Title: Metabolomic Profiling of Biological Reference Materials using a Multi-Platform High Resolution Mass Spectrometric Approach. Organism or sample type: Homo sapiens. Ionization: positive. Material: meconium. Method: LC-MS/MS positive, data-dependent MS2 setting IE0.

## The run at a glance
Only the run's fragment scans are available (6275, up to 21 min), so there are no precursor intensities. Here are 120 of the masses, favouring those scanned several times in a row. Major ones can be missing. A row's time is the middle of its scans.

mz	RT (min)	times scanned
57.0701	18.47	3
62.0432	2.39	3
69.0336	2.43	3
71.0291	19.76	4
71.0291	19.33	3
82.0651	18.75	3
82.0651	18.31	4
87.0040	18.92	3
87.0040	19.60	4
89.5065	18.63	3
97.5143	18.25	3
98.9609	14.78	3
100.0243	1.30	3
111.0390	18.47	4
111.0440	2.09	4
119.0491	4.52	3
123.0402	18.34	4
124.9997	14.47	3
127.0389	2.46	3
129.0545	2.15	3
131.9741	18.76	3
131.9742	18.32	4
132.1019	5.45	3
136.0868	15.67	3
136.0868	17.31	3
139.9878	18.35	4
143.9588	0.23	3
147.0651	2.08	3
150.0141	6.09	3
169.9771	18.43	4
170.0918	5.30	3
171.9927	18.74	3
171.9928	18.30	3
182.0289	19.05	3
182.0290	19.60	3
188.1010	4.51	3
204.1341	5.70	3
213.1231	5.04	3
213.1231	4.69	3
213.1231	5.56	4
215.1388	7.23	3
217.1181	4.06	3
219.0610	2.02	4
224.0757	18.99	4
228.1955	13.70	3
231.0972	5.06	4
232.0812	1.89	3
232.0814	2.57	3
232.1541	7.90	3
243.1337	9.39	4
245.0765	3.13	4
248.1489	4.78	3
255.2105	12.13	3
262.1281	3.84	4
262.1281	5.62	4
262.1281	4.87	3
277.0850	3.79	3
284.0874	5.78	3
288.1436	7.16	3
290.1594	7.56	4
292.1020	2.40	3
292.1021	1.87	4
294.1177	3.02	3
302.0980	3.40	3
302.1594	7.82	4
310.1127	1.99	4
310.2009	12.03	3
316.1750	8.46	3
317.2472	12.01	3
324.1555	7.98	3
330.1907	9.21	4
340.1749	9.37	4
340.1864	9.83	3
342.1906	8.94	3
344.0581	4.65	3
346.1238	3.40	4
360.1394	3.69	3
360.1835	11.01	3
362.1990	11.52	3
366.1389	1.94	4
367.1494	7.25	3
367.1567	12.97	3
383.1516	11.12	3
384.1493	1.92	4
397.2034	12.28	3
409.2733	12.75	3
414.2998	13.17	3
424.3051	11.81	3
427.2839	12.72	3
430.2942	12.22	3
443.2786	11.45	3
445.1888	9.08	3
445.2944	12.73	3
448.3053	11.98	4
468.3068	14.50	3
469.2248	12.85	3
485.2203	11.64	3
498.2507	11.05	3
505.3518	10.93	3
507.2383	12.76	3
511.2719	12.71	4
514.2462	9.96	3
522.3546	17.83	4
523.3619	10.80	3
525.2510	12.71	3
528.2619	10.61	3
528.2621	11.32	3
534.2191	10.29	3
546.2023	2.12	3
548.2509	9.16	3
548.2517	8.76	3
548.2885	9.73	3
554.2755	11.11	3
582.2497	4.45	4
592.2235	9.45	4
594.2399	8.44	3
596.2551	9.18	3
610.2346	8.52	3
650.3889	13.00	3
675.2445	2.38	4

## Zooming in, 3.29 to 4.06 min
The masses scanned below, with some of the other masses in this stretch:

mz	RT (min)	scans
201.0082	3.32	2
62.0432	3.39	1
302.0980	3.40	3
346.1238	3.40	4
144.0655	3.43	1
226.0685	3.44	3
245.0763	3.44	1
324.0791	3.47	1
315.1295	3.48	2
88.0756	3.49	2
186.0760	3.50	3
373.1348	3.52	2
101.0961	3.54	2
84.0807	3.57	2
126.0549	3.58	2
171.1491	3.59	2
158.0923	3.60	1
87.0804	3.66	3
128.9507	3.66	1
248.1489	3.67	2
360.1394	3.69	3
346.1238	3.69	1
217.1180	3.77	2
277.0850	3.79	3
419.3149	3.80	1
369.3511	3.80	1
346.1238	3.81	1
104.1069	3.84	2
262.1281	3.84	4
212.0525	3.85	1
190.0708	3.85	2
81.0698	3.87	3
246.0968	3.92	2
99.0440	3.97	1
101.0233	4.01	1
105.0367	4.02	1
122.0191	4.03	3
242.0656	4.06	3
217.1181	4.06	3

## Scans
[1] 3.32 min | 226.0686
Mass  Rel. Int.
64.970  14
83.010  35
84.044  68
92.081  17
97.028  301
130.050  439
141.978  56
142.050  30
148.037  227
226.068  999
The ion is C8H13NNaO5+. This ion alone may not settle the call. Confidence 0.95.
Assigned peaks:
  m/z 83.010 C2H4NaO2+
  m/z 84.044 C4H6NO+
  m/z 97.028 C5H5O2+
  m/z 130.050 C5H8NO3+ loss of C3H5NaO2
  m/z 142.050 C6H8NO3+ loss of C2H5NaO2
  m/z 148.037 C6H7NNaO2+ loss of C2H6O3
  m/z 226.068 C8H13NNaO5+ precursor

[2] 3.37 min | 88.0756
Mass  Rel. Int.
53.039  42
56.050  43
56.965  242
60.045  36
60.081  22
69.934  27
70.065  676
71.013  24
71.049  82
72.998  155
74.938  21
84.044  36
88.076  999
Ion C4H10NO+, likely [M+H]+ of C4H9NO; structure open. Confidence 0.93.
Structure candidates for C4H9NO [M+H]+, most likely first:
  3-iminobutan-2-ol, CC(=N)C(C)O, p=9%
  4-iminobutan-2-ol, CC(O)CC=N, p=8%
  4-iminobutan-1-ol, N=CCCCO, p=5%
  none of these, p=78%
Assigned peaks:
  m/z 53.039 C4H5+ loss of H2O + NH3
  m/z 56.050 C3H6N+ loss of CH4O
  m/z 60.045 C2H6NO+ loss of C2H4
  m/z 70.065 C4H8N+ loss of H2O
  m/z 71.049 C4H7O+ loss of NH3
  m/z 88.076 C4H10NO+ precursor

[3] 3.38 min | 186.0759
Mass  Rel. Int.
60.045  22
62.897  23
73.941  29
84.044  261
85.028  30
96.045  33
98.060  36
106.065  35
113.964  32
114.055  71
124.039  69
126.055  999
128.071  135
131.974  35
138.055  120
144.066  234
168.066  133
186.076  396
The ion is C8H12NO4+. Confidence 1.00.
Structure candidates, most likely first:
  CC(=O)NC1C2OCC(O2)C(O)C1O as [M+H-H2O]+, p=6%
  N-acetylglucosamine, CC(=O)NC1C(O)OC(CO)C(O)C1O as [M+H-2H2O]+, p=5%
  CC(=O)NC1=CC(O)C(CO)OC1O as [M+H-H2O]+, p=3%
  none of these, p=86%
Assigned peaks:
  m/z 84.044 C4H6NO+
  m/z 114.055 C5H8NO2+ loss of C3H4O2
  m/z 124.039 C6H6NO2+ loss of C2H6O2
  m/z 126.055 C6H8NO2+ loss of C2H4O2
  m/z 128.071 C6H10NO2+ loss of C2H2O2
  m/z 138.055 C7H8NO2+ loss of CH4O2
  m/z 144.066 C6H10NO3+ loss of C2H2O
  m/z 168.066 C8H10NO3+ loss of H2O
  m/z 186.076 C8H12NO4+ precursor

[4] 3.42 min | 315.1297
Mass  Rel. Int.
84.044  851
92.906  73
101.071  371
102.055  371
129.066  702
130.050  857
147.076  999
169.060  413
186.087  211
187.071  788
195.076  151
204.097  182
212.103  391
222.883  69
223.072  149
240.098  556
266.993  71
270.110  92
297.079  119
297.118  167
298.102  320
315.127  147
The ion is C12H19N4O6+. Confidence 1.00.
Assigned peaks:
  m/z 84.044 C4H6NO+
  m/z 101.071 C4H9N2O+
  m/z 102.055 C4H8NO2+
  m/z 129.066 C5H9N2O2+
  m/z 130.050 C5H8NO3+
  m/z 147.076 C5H11N2O3+
  m/z 169.060 C7H9N2O3+
  m/z 186.087 C7H12N3O3+
  m/z 187.071 C7H11N2O4+
  m/z 195.076 C9H11N2O3+
  m/z 204.097 C7H14N3O4+
  m/z 212.103 C9H14N3O3+
  m/z 223.072 C10H11N2O4+ loss of C2H8N2O2
  m/z 240.098 C10H14N3O4+ loss of C2H5NO2
  m/z 297.118 C12H17N4O5+ loss of H2O
  m/z 298.102 C12H16N3O6+ loss of NH3
  m/z 315.127 C12H19N4O6+ precursor

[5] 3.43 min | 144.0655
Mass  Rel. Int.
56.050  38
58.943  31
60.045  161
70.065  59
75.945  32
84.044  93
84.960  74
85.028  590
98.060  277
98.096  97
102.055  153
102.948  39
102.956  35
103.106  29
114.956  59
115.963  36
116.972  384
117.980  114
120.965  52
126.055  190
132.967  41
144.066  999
The ion is C6H10NO3+. Confidence 0.98.
Assigned peaks:
  m/z 56.050 C3H6N+ loss of C3H4O3
  m/z 60.045 C2H6NO+ loss of C4H4O2
  m/z 70.065 C4H8N+ loss of C2H2O3
  m/z 84.044 C4H6NO+ loss of C2H4O2
  m/z 85.028 C4H5O2+ loss of C2H5NO
  m/z 98.060 C5H8NO+ loss of CH2O2
  m/z 102.055 C4H8NO2+ loss of C2H2O
  m/z 126.055 C6H8NO2+ loss of H2O
  m/z 144.066 C6H10NO3+ precursor

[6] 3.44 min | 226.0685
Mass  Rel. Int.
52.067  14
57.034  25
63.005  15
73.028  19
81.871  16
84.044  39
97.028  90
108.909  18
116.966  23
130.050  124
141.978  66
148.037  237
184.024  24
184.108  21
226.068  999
The ion is C8H13NNaO5+. This ion alone may not settle the call. Confidence 0.98.
Assigned peaks:
  m/z 57.034 C3H5O+
  m/z 73.028 C3H5O2+
  m/z 84.044 C4H6NO+
  m/z 97.028 C5H5O2+
  m/z 130.050 C5H8NO3+ loss of C3H5NaO2
  m/z 148.037 C6H7NNaO2+ loss of C2H6O3
  m/z 226.068 C8H13NNaO5+ precursor

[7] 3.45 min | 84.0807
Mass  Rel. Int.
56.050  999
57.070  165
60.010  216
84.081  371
The ion is C5H10N+. Possibly formed in the source. Confidence 1.00.
Assigned peaks:
  m/z 56.050 C3H6N+ loss of C2H4
  m/z 57.070 C4H9+ loss of HCN
  m/z 84.081 C5H10N+ precursor

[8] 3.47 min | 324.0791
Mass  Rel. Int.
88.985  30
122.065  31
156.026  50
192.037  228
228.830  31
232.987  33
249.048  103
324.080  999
Ion C11H15N3NaO7+, likely [M+Na]+ of C11H15N3O7; structure open. This ion alone may not settle the call. Confidence 0.82.
Assigned peaks:
  m/z 156.026 C4H7NNaO4+
  m/z 192.037 C6H7N3NaO3+
  m/z 249.048 C9H10N2NaO5+ loss of C2H5NO2
  m/z 324.080 C11H15N3NaO7+ precursor

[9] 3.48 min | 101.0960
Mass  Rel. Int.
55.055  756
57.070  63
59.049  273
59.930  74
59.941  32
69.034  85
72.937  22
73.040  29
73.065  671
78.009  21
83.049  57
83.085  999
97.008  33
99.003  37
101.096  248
Ion C6H13O+, likely [M+H]+ of C6H12O; structure open. Confidence 0.79.
Assigned peaks:
  m/z 55.055 C4H7+ loss of C2H6O
  m/z 57.070 C4H9+ loss of C2H4O
  m/z 59.049 C3H7O+ loss of C3H6
  m/z 73.065 C4H9O+ loss of C2H4
  m/z 83.085 C6H11+ loss of H2O
  m/z 101.096 C6H13O+ precursor

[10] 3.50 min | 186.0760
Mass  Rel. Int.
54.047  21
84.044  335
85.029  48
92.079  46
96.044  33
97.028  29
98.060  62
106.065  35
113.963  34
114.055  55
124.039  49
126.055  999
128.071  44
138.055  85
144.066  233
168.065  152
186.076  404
The ion is C8H12NO4+. Confidence 1.00.
Assigned peaks:
  m/z 84.044 C4H6NO+
  m/z 85.029 C4H5O2+
  m/z 98.060 C5H8NO+ loss of C3H4O3
  m/z 114.055 C5H8NO2+ loss of C3H4O2
  m/z 124.039 C6H6NO2+ loss of C2H6O2
  m/z 126.055 C6H8NO2+ loss of C2H4O2
  m/z 128.071 C6H10NO2+ loss of C2H2O2
  m/z 138.055 C7H8NO2+ loss of CH4O2
  m/z 144.066 C6H10NO3+ loss of C2H2O
  m/z 168.065 C8H10NO3+ loss of H2O
  m/z 186.076 C8H12NO4+ precursor

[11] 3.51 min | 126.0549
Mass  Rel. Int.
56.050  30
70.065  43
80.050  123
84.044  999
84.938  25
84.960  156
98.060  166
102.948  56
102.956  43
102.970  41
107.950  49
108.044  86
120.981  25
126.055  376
The ion is C6H8NO2+. Confidence 0.95.
Assigned peaks:
  m/z 70.065 C4H8N+ loss of C2O2
  m/z 80.050 C5H6N+ loss of CH2O2
  m/z 84.044 C4H6NO+ loss of C2H2O
  m/z 98.060 C5H8NO+ loss of CO
  m/z 108.044 C6H6NO+ loss of H2O
  m/z 126.055 C6H8NO2+ precursor

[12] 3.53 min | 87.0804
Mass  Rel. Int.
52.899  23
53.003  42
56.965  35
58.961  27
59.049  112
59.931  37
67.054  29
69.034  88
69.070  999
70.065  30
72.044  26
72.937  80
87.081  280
Ion C5H11O+, likely [M+H]+ of C5H10O; structure open. Confidence 0.99.
Structure candidates for C5H10O [M+H]+, most likely first:
  Cyclopentanol, OC1CCCC1, p=19%
  2-methyl-3-buten-2-ol, C=CC(C)(C)O, p=5%
  none of these, p=76%
Assigned peaks:
  m/z 59.049 C3H7O+ loss of C2H4
  m/z 69.070 C5H9+ loss of H2O
  m/z 87.081 C5H11O+ precursor

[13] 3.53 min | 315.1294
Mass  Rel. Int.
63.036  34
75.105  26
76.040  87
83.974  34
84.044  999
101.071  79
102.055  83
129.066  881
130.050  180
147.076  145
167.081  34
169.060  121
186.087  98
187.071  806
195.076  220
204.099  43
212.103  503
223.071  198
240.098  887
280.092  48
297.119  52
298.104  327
Ion C12H19N4O6+, likely [M+H]+ of C12H18N4O6; structure open. Confidence 0.91. Likely class: Polypeptides.
Structure candidates, most likely first:
  NC(=O)CCC(NC(=O)C1CCC(=O)N1)C(=O)NCC(=O)O as [M+H]+ (in silico), p=9%
  Glu-Gln-Gly, NC(=O)CCC(NC(=O)C(N)CCC(=O)O)C(=O)NCC(=O)O as [M+H-H2O]+, p=7%
  none of these, p=84%
Assigned peaks:
  m/z 76.040 C2H6NO2+
  m/z 84.044 C4H6NO+
  m/z 101.071 C4H9N2O+
  m/z 102.055 C4H8NO2+
  m/z 129.066 C5H9N2O2+
  m/z 130.050 C5H8NO3+
  m/z 147.076 C5H11N2O3+
  m/z 169.060 C7H9N2O3+
  m/z 186.087 C7H12N3O3+
  m/z 187.071 C7H11N2O4+
  m/z 195.076 C9H11N2O3+
  m/z 212.103 C9H14N3O3+
  m/z 223.071 C10H11N2O4+ loss of C2H8N2O2
  m/z 240.098 C10H14N3O4+ loss of C2H5NO2
  m/z 280.092 C12H14N3O5+ loss of H2O + NH3
  m/z 297.119 C12H17N4O5+ loss of H2O
  m/z 298.104 C12H16N3O6+ loss of NH3

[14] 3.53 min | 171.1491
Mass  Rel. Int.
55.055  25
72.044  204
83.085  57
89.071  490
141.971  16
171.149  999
Ion C9H19N2O+, likely [M+H]+ of C9H18N2O; structure open. Confidence 0.90.
Structure candidates for C9H18N2O [M+H]+, most likely first:
  3-Cyclohexyl-1,1-dimethylurea, CN(C)C(=O)NC1CCCCC1, p=28%
  none of these, p=72%
Assigned peaks:
  m/z 55.055 C4H7+
  m/z 72.044 C3H6NO+ loss of C6H13N
  m/z 83.085 C6H11+ loss of C3H8N2O
  m/z 89.071 C3H9N2O+ loss of C6H10
  m/z 171.149 C9H19N2O+ precursor

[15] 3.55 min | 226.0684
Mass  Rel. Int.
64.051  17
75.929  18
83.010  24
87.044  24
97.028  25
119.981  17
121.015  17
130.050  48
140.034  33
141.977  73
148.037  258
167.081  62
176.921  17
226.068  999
The ion is C8H13NNaO5+. This ion alone may not settle the call. Confidence 0.98.
Assigned peaks:
  m/z 83.010 C2H4NaO2+
  m/z 87.044 C4H7O2+
  m/z 97.028 C5H5O2+
  m/z 130.050 C5H8NO3+ loss of C3H5NaO2
  m/z 140.034 C6H6NO3+
  m/z 148.037 C6H7NNaO2+ loss of C2H6O3
  m/z 226.068 C8H13NNaO5+ precursor

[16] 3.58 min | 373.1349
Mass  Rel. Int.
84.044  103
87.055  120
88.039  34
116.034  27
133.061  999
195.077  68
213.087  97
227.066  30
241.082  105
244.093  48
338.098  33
Ion C14H21N4O8+, likely [M+H]+ of C14H20N4O8; structure open. Confidence 0.85.
Structure candidates, most likely first:
  Glu-Glu-Asn, NC(=O)CC(NC(=O)C(CCC(=O)O)NC(=O)C(N)CCC(=O)O)C(=O)O as [M+H-H2O]+, p=13%
  NC(=O)CC(NC(=O)C(CCC(=O)O)NC(=O)C1CCC(=O)N1)C(=O)O as [M+H]+ (in silico), p=11%
  none of these, p=76%
Assigned peaks:
  m/z 84.044 C4H6NO+
  m/z 87.055 C3H7N2O+
  m/z 133.061 C4H9N2O3+
  m/z 195.077 C9H11N2O3+
  m/z 213.087 C9H13N2O4+
  m/z 241.082 C10H13N2O5+
  m/z 244.093 C9H14N3O5+

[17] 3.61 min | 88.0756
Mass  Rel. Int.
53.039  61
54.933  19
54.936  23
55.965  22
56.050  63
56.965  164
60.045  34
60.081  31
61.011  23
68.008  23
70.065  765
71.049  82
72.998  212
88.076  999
Ion C4H10NO+, likely [M+H]+ of C4H9NO; structure open. Confidence 0.94.
Structure candidates for C4H9NO [M+H]+, most likely first:
  3-iminobutan-2-ol, CC(=N)C(C)O, p=9%
  4-iminobutan-2-ol, CC(O)CC=N, p=8%
  4-iminobutan-1-ol, N=CCCCO, p=5%
  none of these, p=78%
Assigned peaks:
  m/z 53.039 C4H5+ loss of H2O + NH3
  m/z 56.050 C3H6N+ loss of CH4O
  m/z 60.045 C2H6NO+ loss of C2H4
  m/z 60.081 C3H10N+ loss of CO
  m/z 70.065 C4H8N+ loss of H2O
  m/z 71.049 C4H7O+ loss of NH3
  m/z 88.076 C4H10NO+ precursor

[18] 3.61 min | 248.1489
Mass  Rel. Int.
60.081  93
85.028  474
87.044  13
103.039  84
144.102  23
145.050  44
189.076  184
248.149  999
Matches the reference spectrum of CAR 4:0;O: C11H21NO5, ion [M+H]+.
Assigned peaks:
  m/z 60.081 C3H10N+
  m/z 85.028 C4H5O2+
  m/z 103.039 C4H7O3+
  m/z 144.102 C7H14NO2+
  m/z 189.076 C8H13O5+ loss of C3H9N
  m/z 248.149 C11H22NO5+ precursor

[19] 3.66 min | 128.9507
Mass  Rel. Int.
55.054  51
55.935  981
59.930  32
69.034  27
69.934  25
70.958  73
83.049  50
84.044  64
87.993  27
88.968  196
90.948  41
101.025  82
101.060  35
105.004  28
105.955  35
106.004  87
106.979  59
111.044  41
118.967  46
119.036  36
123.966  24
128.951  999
Likely inorganic or metal-containing ion. Confidence 0.80.

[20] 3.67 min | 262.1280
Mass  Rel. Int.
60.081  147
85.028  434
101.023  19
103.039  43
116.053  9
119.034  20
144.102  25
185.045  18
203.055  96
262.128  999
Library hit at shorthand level: CAR 4:1;O2 | C11H19NO6 | [M+H]+.
Assigned peaks:
  m/z 60.081 C3H10N+
  m/z 85.028 C4H5O2+
  m/z 101.023 C4H5O3+
  m/z 103.039 C4H7O3+
  m/z 144.102 C7H14NO2+
  m/z 185.045 C8H9O5+
  m/z 203.055 C8H11O6+ loss of C3H9N
  m/z 262.128 C11H20NO6+ precursor

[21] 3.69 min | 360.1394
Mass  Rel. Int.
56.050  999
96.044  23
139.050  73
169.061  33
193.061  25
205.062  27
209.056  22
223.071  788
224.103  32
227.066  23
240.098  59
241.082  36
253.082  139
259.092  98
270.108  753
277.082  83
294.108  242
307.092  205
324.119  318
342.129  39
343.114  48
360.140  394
[M+H]+ of C14H21N3O8; a weak lead is Cn1cc(C2OC(CO)C(O)C2O)c(=O)n(CCC(N)C(=O)O)c1=O or something close to it. Confidence 0.52.
Structure candidates for C14H21N3O8 [M+H]+, most likely first:
  Cn1cc(C2OC(CO)C(O)C2O)c(=O)n(CCC(N)C(=O)O)c1=O, p=32%
  CC1(c2c[nH]c(=O)n(CCC(N)C(=O)O)c2=O)OC(CO)C(O)C1O, p=8%
  CC1(C2OC(CO)C(O)C2O)C=NC(=O)N(CCC(N)C(=O)O)C1=O, p=7%
  none of these, p=53%
Assigned peaks:
  m/z 56.050 C3H6N+
  m/z 139.050 C6H7N2O2+
  m/z 223.071 C10H11N2O4+
  m/z 240.098 C10H14N3O4+
  m/z 253.082 C11H13N2O5+
  m/z 259.092 C10H15N2O6+
  m/z 270.108 C11H16N3O5+ loss of C3H6O3
  m/z 277.082 C13H13N2O5+
  m/z 294.108 C13H16N3O5+
  m/z 307.092 C14H15N2O6+ loss of 2 H2O + NH3
  m/z 324.119 C14H18N3O6+ loss of 2 H2O
  m/z 343.114 C14H19N2O8+ loss of NH3
  m/z 360.140 C14H22N3O8+ precursor

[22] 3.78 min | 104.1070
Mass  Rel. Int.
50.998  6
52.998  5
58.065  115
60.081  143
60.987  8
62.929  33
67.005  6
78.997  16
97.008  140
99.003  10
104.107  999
[M]+ of C5H14NO; a weak lead is Choline, C[N+](C)(C)CCO or something close to it. Confidence 0.69.
Structure candidates for C5H14NO [M]+, most likely first:
  Choline, C[N+](C)(C)CCO, p=46%
  none of these, p=54%
Assigned peaks:
  m/z 58.065 C3H8N+ loss of C2H6O
  m/z 60.081 C3H10N+ loss of C2H4O
  m/z 104.107 C5H14NO+ precursor

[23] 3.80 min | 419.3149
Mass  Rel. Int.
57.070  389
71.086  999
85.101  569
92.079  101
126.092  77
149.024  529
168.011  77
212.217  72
Ion C26H43O4+, likely [M+H]+ of C26H42O4; structure open. Confidence 0.96.
Assigned peaks:
  m/z 57.070 C4H9+
  m/z 71.086 C5H11+
  m/z 85.101 C6H13+
  m/z 149.024 C8H5O3+

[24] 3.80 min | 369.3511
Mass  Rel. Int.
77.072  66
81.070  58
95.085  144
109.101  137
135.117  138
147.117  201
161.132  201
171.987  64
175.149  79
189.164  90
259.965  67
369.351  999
The ion is C27H45+. Confidence 1.00.
Structure candidates, most likely first:
  Cholestan-3-One, CC(C)CCCC(C)C1CCC2C3CCC4CC(=O)CCC4(C)C3CCC12C as [M+H-H2O]+, p=14%
  5-beta-cholestan-3-beta,6-beta-diol, CC(C)CCCC(C)C1CCC2C3CC(O)C4CC(O)CCC4(C)C3CCC12C as [M+H-2H2O]+, p=5%
  CC(C)CCCC(C)C1CCC2C3CCC4CC(O)CC(O)C4(C)C3CCC12C as [M+H-2H2O]+, p=5%
  5alpha-Hydroxycholesterol, CC(C)CCCC(C)C1CCC2C3CCC4(O)CC(O)CCC4(C)C3CCC12C as [M+H-2H2O]+, p=3%
  5beta-cholestane-3alpha,7alpha-diol, CC(C)CCCC(C)C1CCC2C3C(O)CC4CC(O)CCC4(C)C3CCC12C as [M+H-2H2O]+, p=3%
  none of these, p=70%
Assigned peaks:
  m/z 81.070 C6H9+
  m/z 95.085 C7H11+
  m/z 109.101 C8H13+
  m/z 135.117 C10H15+
  m/z 147.117 C11H15+
  m/z 161.132 C12H17+
  m/z 175.149 C13H19+
  m/z 189.164 C14H21+
  m/z 369.351 C27H45+ precursor

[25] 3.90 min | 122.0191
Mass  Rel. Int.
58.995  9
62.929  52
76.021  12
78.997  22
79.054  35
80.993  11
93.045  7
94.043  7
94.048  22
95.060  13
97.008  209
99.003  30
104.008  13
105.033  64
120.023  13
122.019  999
Unassigned.

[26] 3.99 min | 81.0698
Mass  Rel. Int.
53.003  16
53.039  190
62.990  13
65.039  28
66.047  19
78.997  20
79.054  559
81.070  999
The ion is C6H9+.

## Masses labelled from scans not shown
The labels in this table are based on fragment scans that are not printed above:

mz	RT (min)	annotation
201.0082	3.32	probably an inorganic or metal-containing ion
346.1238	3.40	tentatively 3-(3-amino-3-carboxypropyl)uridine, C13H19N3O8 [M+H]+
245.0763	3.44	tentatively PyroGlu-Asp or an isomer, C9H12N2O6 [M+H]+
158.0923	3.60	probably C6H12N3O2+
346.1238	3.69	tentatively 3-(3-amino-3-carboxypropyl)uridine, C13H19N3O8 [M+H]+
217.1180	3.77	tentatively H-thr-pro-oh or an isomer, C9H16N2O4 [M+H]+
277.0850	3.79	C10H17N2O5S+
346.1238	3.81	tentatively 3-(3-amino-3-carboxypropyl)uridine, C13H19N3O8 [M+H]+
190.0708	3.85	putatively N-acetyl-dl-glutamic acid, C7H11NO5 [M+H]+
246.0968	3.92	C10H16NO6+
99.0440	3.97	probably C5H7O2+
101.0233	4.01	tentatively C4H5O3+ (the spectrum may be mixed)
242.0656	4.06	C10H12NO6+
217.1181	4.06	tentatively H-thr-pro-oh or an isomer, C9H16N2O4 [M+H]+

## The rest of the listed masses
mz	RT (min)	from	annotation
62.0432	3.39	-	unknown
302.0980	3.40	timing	probably [M+H]+ of the molecule that gives 324.0791 (C11H15N3O7)
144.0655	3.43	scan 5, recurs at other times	C6H10NO3+ (perhaps background, or a peak's tail)
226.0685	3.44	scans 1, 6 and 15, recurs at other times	probably C8H13NNaO5+ (perhaps background, or a peak's tail)
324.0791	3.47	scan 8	probably C11H15N3O7 [M+Na]+
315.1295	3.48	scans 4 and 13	probably C12H18N4O6 [M+H]+
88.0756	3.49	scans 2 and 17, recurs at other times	probably C4H9NO [M+H]+ (perhaps background, or a peak's tail)
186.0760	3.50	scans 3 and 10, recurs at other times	C8H12NO4+ (perhaps background, or a peak's tail)
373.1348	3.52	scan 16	probably C14H20N4O8 [M+H]+
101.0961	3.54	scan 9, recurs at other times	probably C6H12O [M+H]+ (perhaps background, or a peak's tail)
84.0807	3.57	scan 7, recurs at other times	C5H10N+ (perhaps background, or a peak's tail)
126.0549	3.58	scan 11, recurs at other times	C6H8NO2+ (perhaps background, or a peak's tail)
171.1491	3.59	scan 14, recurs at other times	probably C9H18N2O [M+H]+ (perhaps background, or a peak's tail)
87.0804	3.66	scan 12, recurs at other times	probably C5H10O [M+H]+ (perhaps background, or a peak's tail)
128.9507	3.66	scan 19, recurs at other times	probably an inorganic or metal-containing ion (perhaps background, or a peak's tail)
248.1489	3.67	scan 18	putatively CAR 4:0;O, C11H21NO5 [M+H]+
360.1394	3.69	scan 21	tentatively Cn1cc(C2OC(CO)C(O)C2O)c(=O)n(CCC(N)C(=O)O)c1=O or an isomer, C14H21N3O8 [M+H]+
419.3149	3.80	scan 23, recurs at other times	probably C26H42O4 [M+H]+ (perhaps background, or a peak's tail)
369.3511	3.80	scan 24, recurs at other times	C27H45+ (perhaps background, or a peak's tail)
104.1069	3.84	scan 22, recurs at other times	tentatively Choline or an isomer, C5H14NO [M]+ (perhaps background, or a peak's tail)
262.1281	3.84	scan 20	putatively CAR 4:1;O2, C11H19NO6 [M+H]+
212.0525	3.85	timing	probably [M+Na]+ of the molecule that gives 190.0708 (putatively N-acetyl-dl-glutamic acid)
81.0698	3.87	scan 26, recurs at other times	probably C6H9+ (perhaps background, or a peak's tail)
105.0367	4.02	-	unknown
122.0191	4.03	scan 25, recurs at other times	unknown (perhaps background, or a peak's tail)

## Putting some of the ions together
- At 3.47 min, 2 masses probably come from one molecule, C11H15N3O7: 324.0791 [M+Na]+ and 302.0980 [M+H]+.
- At 3.85 min, 2 masses probably come from one molecule, putatively N-acetyl-dl-glutamic acid (C7H11NO5): 190.0708 [M+H]+ and 212.0525 [M+Na]+.